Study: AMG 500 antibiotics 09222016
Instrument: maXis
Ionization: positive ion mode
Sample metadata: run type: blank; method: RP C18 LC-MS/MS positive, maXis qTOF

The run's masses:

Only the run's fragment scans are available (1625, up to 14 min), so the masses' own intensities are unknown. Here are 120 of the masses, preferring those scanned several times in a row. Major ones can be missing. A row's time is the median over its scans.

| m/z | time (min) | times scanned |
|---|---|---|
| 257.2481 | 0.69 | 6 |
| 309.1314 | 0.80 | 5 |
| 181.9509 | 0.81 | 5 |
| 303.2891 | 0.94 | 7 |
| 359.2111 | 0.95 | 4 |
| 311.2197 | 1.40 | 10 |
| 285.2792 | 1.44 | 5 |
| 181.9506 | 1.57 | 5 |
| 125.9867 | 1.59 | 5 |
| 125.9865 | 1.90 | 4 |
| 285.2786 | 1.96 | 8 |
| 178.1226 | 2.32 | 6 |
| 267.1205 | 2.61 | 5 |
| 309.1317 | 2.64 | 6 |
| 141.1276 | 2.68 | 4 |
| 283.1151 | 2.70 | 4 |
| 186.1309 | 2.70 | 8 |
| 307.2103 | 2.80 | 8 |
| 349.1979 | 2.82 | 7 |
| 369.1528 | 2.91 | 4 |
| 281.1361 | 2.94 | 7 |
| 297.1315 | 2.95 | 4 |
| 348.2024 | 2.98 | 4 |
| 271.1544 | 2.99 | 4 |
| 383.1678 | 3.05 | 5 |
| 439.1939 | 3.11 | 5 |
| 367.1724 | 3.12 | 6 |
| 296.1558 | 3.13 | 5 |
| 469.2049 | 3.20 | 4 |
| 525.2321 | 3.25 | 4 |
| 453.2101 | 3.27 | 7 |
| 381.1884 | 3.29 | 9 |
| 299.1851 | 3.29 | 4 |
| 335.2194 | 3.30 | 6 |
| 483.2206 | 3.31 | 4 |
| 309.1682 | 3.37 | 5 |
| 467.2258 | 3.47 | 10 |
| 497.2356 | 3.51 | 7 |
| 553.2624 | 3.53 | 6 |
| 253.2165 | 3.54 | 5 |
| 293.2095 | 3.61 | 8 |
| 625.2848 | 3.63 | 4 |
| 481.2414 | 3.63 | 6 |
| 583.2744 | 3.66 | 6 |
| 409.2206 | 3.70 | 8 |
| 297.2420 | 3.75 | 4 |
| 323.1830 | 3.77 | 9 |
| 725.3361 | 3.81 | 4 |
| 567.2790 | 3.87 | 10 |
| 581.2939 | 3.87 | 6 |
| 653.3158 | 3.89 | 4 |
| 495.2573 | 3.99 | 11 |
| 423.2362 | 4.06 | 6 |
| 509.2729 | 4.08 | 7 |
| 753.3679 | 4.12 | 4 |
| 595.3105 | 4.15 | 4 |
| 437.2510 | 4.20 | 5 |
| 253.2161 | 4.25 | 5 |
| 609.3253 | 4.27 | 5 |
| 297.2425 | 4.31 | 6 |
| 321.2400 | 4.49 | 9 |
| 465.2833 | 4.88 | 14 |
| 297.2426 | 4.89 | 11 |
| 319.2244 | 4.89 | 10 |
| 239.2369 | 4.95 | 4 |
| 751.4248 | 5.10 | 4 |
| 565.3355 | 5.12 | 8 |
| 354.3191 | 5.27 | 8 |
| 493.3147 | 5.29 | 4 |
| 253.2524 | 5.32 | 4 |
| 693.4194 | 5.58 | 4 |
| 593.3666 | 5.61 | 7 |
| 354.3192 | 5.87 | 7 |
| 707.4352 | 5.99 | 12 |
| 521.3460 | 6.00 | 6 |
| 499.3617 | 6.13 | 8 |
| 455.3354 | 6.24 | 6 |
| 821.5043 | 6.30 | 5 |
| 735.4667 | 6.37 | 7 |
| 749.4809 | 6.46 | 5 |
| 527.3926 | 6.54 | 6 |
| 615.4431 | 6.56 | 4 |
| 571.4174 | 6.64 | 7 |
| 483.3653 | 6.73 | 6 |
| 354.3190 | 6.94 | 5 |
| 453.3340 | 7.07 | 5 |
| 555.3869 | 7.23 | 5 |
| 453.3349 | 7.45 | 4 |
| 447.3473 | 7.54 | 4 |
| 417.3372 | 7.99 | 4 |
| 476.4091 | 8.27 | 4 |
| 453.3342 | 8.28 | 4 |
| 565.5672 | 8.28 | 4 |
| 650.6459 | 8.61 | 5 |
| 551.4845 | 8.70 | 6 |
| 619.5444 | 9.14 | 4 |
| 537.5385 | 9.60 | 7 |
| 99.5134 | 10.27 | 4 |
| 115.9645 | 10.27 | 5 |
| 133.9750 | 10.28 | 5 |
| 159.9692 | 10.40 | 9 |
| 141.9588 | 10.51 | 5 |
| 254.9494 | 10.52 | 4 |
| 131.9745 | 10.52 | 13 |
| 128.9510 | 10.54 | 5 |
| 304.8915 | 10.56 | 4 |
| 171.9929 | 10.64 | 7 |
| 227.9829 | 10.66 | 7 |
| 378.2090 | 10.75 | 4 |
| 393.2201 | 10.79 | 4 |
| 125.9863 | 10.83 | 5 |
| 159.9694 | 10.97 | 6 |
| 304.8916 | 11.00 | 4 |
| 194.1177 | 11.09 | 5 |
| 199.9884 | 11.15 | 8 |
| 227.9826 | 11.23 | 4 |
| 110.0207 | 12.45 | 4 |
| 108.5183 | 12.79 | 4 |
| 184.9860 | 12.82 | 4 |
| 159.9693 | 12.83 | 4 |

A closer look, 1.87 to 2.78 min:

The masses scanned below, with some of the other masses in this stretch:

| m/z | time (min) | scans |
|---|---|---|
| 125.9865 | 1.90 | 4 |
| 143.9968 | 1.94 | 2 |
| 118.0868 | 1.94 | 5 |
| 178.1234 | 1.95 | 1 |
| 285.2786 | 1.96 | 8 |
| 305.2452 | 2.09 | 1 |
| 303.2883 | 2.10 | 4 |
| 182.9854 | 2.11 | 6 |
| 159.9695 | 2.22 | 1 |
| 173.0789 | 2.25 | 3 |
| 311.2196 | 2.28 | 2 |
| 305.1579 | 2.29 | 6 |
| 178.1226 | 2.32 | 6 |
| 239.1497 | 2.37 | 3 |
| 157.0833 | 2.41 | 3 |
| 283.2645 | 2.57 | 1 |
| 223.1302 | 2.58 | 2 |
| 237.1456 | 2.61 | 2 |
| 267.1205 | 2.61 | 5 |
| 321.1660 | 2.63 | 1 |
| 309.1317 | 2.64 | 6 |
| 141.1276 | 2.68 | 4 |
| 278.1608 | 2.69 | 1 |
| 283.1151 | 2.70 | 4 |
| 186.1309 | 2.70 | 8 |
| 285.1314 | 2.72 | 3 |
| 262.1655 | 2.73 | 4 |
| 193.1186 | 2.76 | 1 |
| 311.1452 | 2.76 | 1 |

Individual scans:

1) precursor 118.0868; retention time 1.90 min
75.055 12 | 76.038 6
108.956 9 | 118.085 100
Tentative composition C5H12NO2+. This scan alone may not settle the call.

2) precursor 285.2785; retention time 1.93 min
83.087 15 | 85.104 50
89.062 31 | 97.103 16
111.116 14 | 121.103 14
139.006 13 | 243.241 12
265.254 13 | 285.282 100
Formula: undetermined. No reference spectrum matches.

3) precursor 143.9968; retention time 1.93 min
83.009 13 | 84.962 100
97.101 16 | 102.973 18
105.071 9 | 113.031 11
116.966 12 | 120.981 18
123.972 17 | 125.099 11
Likely inorganic or metal-containing ion.

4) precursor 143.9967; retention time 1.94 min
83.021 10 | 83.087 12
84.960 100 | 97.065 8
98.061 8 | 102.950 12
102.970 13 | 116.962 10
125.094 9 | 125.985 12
Likely calcium adduct ion: CaC3H6NO3+.

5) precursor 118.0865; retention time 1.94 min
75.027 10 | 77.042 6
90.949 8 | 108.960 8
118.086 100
Tentative composition C5H12NO2+.

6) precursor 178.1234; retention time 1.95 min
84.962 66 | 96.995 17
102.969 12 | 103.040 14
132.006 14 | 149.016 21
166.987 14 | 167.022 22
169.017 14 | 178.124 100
Tentative composition C11H16NO+. This spectrum alone may not be enough to confirm it. Much of the strong signal is not assigned to this ion.

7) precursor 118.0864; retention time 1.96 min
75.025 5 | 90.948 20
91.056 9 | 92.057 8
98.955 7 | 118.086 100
Tentative composition C5H12NO2+.

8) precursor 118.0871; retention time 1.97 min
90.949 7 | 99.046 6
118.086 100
Tentative composition C5H12NO2+.

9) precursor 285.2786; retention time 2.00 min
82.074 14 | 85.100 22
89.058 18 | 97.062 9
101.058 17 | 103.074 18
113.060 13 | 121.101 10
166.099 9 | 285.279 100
Ion formula C18H37O2+; adduct and structure open. This scan alone may not settle the call.

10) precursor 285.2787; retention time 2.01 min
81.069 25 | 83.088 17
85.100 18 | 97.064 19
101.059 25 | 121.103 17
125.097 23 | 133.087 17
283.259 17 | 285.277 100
Ion formula C18H37O2+; adduct and structure open.

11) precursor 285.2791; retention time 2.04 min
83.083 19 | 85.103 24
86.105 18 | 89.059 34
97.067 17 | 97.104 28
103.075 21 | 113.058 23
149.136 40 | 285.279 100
Ion formula C18H37O2+; adduct and structure open. Much of the strong signal is not assigned to this ion.

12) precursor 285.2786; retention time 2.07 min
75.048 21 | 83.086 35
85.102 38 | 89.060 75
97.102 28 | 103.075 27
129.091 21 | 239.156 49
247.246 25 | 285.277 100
Tentatively the lipid FA 18:0 (C18H36O2, [M+H]+).

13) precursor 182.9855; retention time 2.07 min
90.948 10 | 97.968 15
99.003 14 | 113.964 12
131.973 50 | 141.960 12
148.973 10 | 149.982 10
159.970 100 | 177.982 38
Likely inorganic or metal-containing ion. This scan alone may not settle the call.

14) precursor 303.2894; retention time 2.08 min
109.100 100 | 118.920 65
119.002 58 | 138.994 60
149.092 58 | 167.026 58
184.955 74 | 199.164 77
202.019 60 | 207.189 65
Tentative composition C18H39O3+. Another ion of the same compound would help confirm this. Much of the strong signal is not assigned to this ion.

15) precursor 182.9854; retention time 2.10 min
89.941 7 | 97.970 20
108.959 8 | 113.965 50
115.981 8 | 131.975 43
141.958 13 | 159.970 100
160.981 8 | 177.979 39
Likely inorganic or metal-containing ion.

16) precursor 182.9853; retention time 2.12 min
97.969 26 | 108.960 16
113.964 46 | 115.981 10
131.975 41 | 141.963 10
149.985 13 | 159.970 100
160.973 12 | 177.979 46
Likely inorganic or metal-containing ion.

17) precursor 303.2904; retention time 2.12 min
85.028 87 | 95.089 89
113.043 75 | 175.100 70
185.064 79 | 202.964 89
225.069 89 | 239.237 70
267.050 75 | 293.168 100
Tentative composition C18H39O3+. Another ion of the same compound would help confirm this. Much of the strong signal is not assigned to this ion.

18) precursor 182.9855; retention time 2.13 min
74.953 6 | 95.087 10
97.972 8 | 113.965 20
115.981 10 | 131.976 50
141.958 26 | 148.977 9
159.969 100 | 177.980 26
Likely inorganic or metal-containing ion.

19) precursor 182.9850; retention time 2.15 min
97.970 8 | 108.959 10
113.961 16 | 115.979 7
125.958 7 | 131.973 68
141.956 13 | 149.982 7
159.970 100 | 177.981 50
Likely inorganic or metal-containing ion.

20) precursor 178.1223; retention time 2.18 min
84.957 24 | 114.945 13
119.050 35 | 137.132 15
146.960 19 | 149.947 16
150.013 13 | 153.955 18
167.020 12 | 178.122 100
Tentative composition C11H16NO+.

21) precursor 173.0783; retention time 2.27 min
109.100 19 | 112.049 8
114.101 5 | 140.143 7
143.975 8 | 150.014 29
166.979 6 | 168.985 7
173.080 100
Ion formula C6H14NaO4+; adduct and structure open. Another ion of the same compound would help confirm this.

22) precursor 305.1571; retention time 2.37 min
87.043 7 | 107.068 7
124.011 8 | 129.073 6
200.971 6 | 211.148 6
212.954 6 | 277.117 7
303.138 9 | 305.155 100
Ion formula C12H26NaO7+; adduct and structure open. Another ion of the same compound would help confirm this.

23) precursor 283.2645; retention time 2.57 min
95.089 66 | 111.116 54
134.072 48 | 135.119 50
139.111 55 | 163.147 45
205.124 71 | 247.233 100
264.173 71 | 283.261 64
By mass alone: 111.116 C8H15+. Formula: undetermined. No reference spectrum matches.

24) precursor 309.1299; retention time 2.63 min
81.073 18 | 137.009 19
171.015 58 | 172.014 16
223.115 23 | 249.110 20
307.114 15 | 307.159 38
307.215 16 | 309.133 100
Neutral losses: C2H4O2 to 249.110. Formula: undetermined. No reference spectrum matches.

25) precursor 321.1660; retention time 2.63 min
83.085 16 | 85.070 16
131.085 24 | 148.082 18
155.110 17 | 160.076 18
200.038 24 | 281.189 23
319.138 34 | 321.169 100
By mass alone: 131.085 C10H11+, 83.085 C6H11+. Formula: undetermined. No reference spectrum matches.

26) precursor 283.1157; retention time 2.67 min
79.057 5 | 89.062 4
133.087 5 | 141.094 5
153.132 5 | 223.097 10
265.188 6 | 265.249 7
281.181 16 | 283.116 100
Tentative composition C12H20NaO6+. This scan alone may not settle the call.

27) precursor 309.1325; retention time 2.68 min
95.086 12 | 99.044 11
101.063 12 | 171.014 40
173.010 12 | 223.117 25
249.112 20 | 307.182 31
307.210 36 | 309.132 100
Tentative composition C16H21O6+. This spectrum alone may not be enough to confirm it.

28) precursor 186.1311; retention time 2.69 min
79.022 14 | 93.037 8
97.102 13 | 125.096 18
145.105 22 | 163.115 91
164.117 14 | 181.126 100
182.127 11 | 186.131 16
By mass alone: 97.102 C7H13+. Formula: undetermined. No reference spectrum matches.

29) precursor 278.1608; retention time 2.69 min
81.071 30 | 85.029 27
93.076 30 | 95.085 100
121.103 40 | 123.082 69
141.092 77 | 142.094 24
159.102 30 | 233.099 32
Tentative composition C12H24NO6+. Another ion of the same compound would help confirm this.

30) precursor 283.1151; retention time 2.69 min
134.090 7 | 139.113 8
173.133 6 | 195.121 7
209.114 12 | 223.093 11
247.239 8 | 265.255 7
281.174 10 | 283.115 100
Tentative composition C12H20NaO6+.

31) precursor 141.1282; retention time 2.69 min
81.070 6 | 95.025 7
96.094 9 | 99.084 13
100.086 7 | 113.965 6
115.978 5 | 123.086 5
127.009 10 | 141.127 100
Tentative composition C9H17O+. This scan alone may not settle the call.

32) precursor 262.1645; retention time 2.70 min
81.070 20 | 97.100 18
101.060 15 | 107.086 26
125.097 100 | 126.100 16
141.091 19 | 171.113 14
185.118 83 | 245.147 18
Ion formula C12H24NO5+; adduct and structure open.

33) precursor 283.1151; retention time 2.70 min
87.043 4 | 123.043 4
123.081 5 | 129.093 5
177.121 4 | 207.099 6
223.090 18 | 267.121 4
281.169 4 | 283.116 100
Tentative composition C12H20NaO6+.

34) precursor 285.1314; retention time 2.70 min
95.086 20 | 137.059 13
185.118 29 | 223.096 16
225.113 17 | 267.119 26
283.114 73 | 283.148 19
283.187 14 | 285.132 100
Tentative composition C12H22NaO6+.

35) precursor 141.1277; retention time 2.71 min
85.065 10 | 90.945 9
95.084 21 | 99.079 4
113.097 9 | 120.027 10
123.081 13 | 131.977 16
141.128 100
Tentative composition C9H17O+. This scan alone may not settle the call.

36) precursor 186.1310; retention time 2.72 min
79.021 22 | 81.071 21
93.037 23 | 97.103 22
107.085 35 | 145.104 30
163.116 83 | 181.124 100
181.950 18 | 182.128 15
By mass alone: 81.071 C6H9+. Formula: undetermined. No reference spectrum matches.

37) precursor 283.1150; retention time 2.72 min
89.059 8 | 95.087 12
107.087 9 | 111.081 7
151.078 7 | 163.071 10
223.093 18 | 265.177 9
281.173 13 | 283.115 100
Tentative composition C12H20NaO6+.

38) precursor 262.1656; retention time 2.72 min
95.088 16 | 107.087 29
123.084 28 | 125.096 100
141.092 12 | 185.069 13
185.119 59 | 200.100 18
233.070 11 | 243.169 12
Tentative composition C12H24NO5+.

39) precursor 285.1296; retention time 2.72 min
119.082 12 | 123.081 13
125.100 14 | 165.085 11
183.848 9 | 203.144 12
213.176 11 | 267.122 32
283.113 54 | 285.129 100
Formula: undetermined. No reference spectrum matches.

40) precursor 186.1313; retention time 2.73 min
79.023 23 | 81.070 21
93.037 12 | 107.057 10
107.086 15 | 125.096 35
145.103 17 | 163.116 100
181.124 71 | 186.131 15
By mass alone: 81.070 C6H9+. Formula: undetermined. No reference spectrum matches.

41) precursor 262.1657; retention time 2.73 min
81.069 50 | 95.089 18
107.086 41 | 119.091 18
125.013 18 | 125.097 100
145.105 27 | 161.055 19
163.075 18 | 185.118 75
Tentative composition C12H24NO5+.

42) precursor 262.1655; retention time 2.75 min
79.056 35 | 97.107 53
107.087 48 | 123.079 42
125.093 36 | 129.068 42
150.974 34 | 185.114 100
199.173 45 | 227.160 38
Tentative composition C12H24NO5+. This scan alone may not settle the call.

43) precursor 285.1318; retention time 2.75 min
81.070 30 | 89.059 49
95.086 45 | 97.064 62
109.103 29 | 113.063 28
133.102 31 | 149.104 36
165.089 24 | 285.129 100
By mass alone: 133.102 C10H13+, 95.086 C7H11+, 89.059 C4H9O2+, 81.070 C6H9+. Possible markers: 89.059 (polyethylene glycol unit). Formula: undetermined. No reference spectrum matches.

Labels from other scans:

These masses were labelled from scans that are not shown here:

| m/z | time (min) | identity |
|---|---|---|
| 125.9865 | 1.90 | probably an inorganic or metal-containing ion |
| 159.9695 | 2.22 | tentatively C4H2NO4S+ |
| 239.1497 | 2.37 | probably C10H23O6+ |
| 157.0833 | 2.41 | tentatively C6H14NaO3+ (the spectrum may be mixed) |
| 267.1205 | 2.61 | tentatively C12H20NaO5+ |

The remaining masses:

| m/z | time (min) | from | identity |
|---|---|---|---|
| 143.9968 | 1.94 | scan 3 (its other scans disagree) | probably an inorganic or metal-containing ion |
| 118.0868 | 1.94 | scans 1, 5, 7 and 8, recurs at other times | tentatively C5H12NO2+ (perhaps background, or a peak's tail) |
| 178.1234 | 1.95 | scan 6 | tentatively C11H16NO+ (the spectrum may be mixed) |
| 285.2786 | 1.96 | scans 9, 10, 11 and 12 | tentatively FA 18:0, C18H36O2 [M+H]+ |
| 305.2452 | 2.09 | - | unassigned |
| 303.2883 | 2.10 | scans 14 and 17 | tentatively C18H39O3+ (the spectrum may be mixed) |
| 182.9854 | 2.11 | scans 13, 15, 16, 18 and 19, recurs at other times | probably an inorganic or metal-containing ion (perhaps background, or a peak's tail) |
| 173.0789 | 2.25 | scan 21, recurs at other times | probably C6H14NaO4+ (perhaps background, or a peak's tail) |
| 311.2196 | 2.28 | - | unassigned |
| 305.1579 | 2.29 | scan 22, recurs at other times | probably C12H26NaO7+ (perhaps background, or a peak's tail) |
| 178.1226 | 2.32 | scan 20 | tentatively C11H16NO+ |
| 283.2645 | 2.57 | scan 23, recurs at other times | unassigned (perhaps background, or a peak's tail) |
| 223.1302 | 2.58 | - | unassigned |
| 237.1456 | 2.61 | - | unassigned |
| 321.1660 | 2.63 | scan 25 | unassigned |
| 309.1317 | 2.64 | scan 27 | tentatively C16H21O6+ |
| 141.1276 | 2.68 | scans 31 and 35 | tentatively C9H17O+ |
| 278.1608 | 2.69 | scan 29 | tentatively C12H24NO6+ |
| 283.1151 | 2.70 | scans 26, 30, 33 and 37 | tentatively C12H20NaO6+ |
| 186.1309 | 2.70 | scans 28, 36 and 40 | unassigned |
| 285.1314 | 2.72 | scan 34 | tentatively C12H22NaO6+ |
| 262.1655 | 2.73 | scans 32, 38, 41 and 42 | probably C12H24NO5+ |
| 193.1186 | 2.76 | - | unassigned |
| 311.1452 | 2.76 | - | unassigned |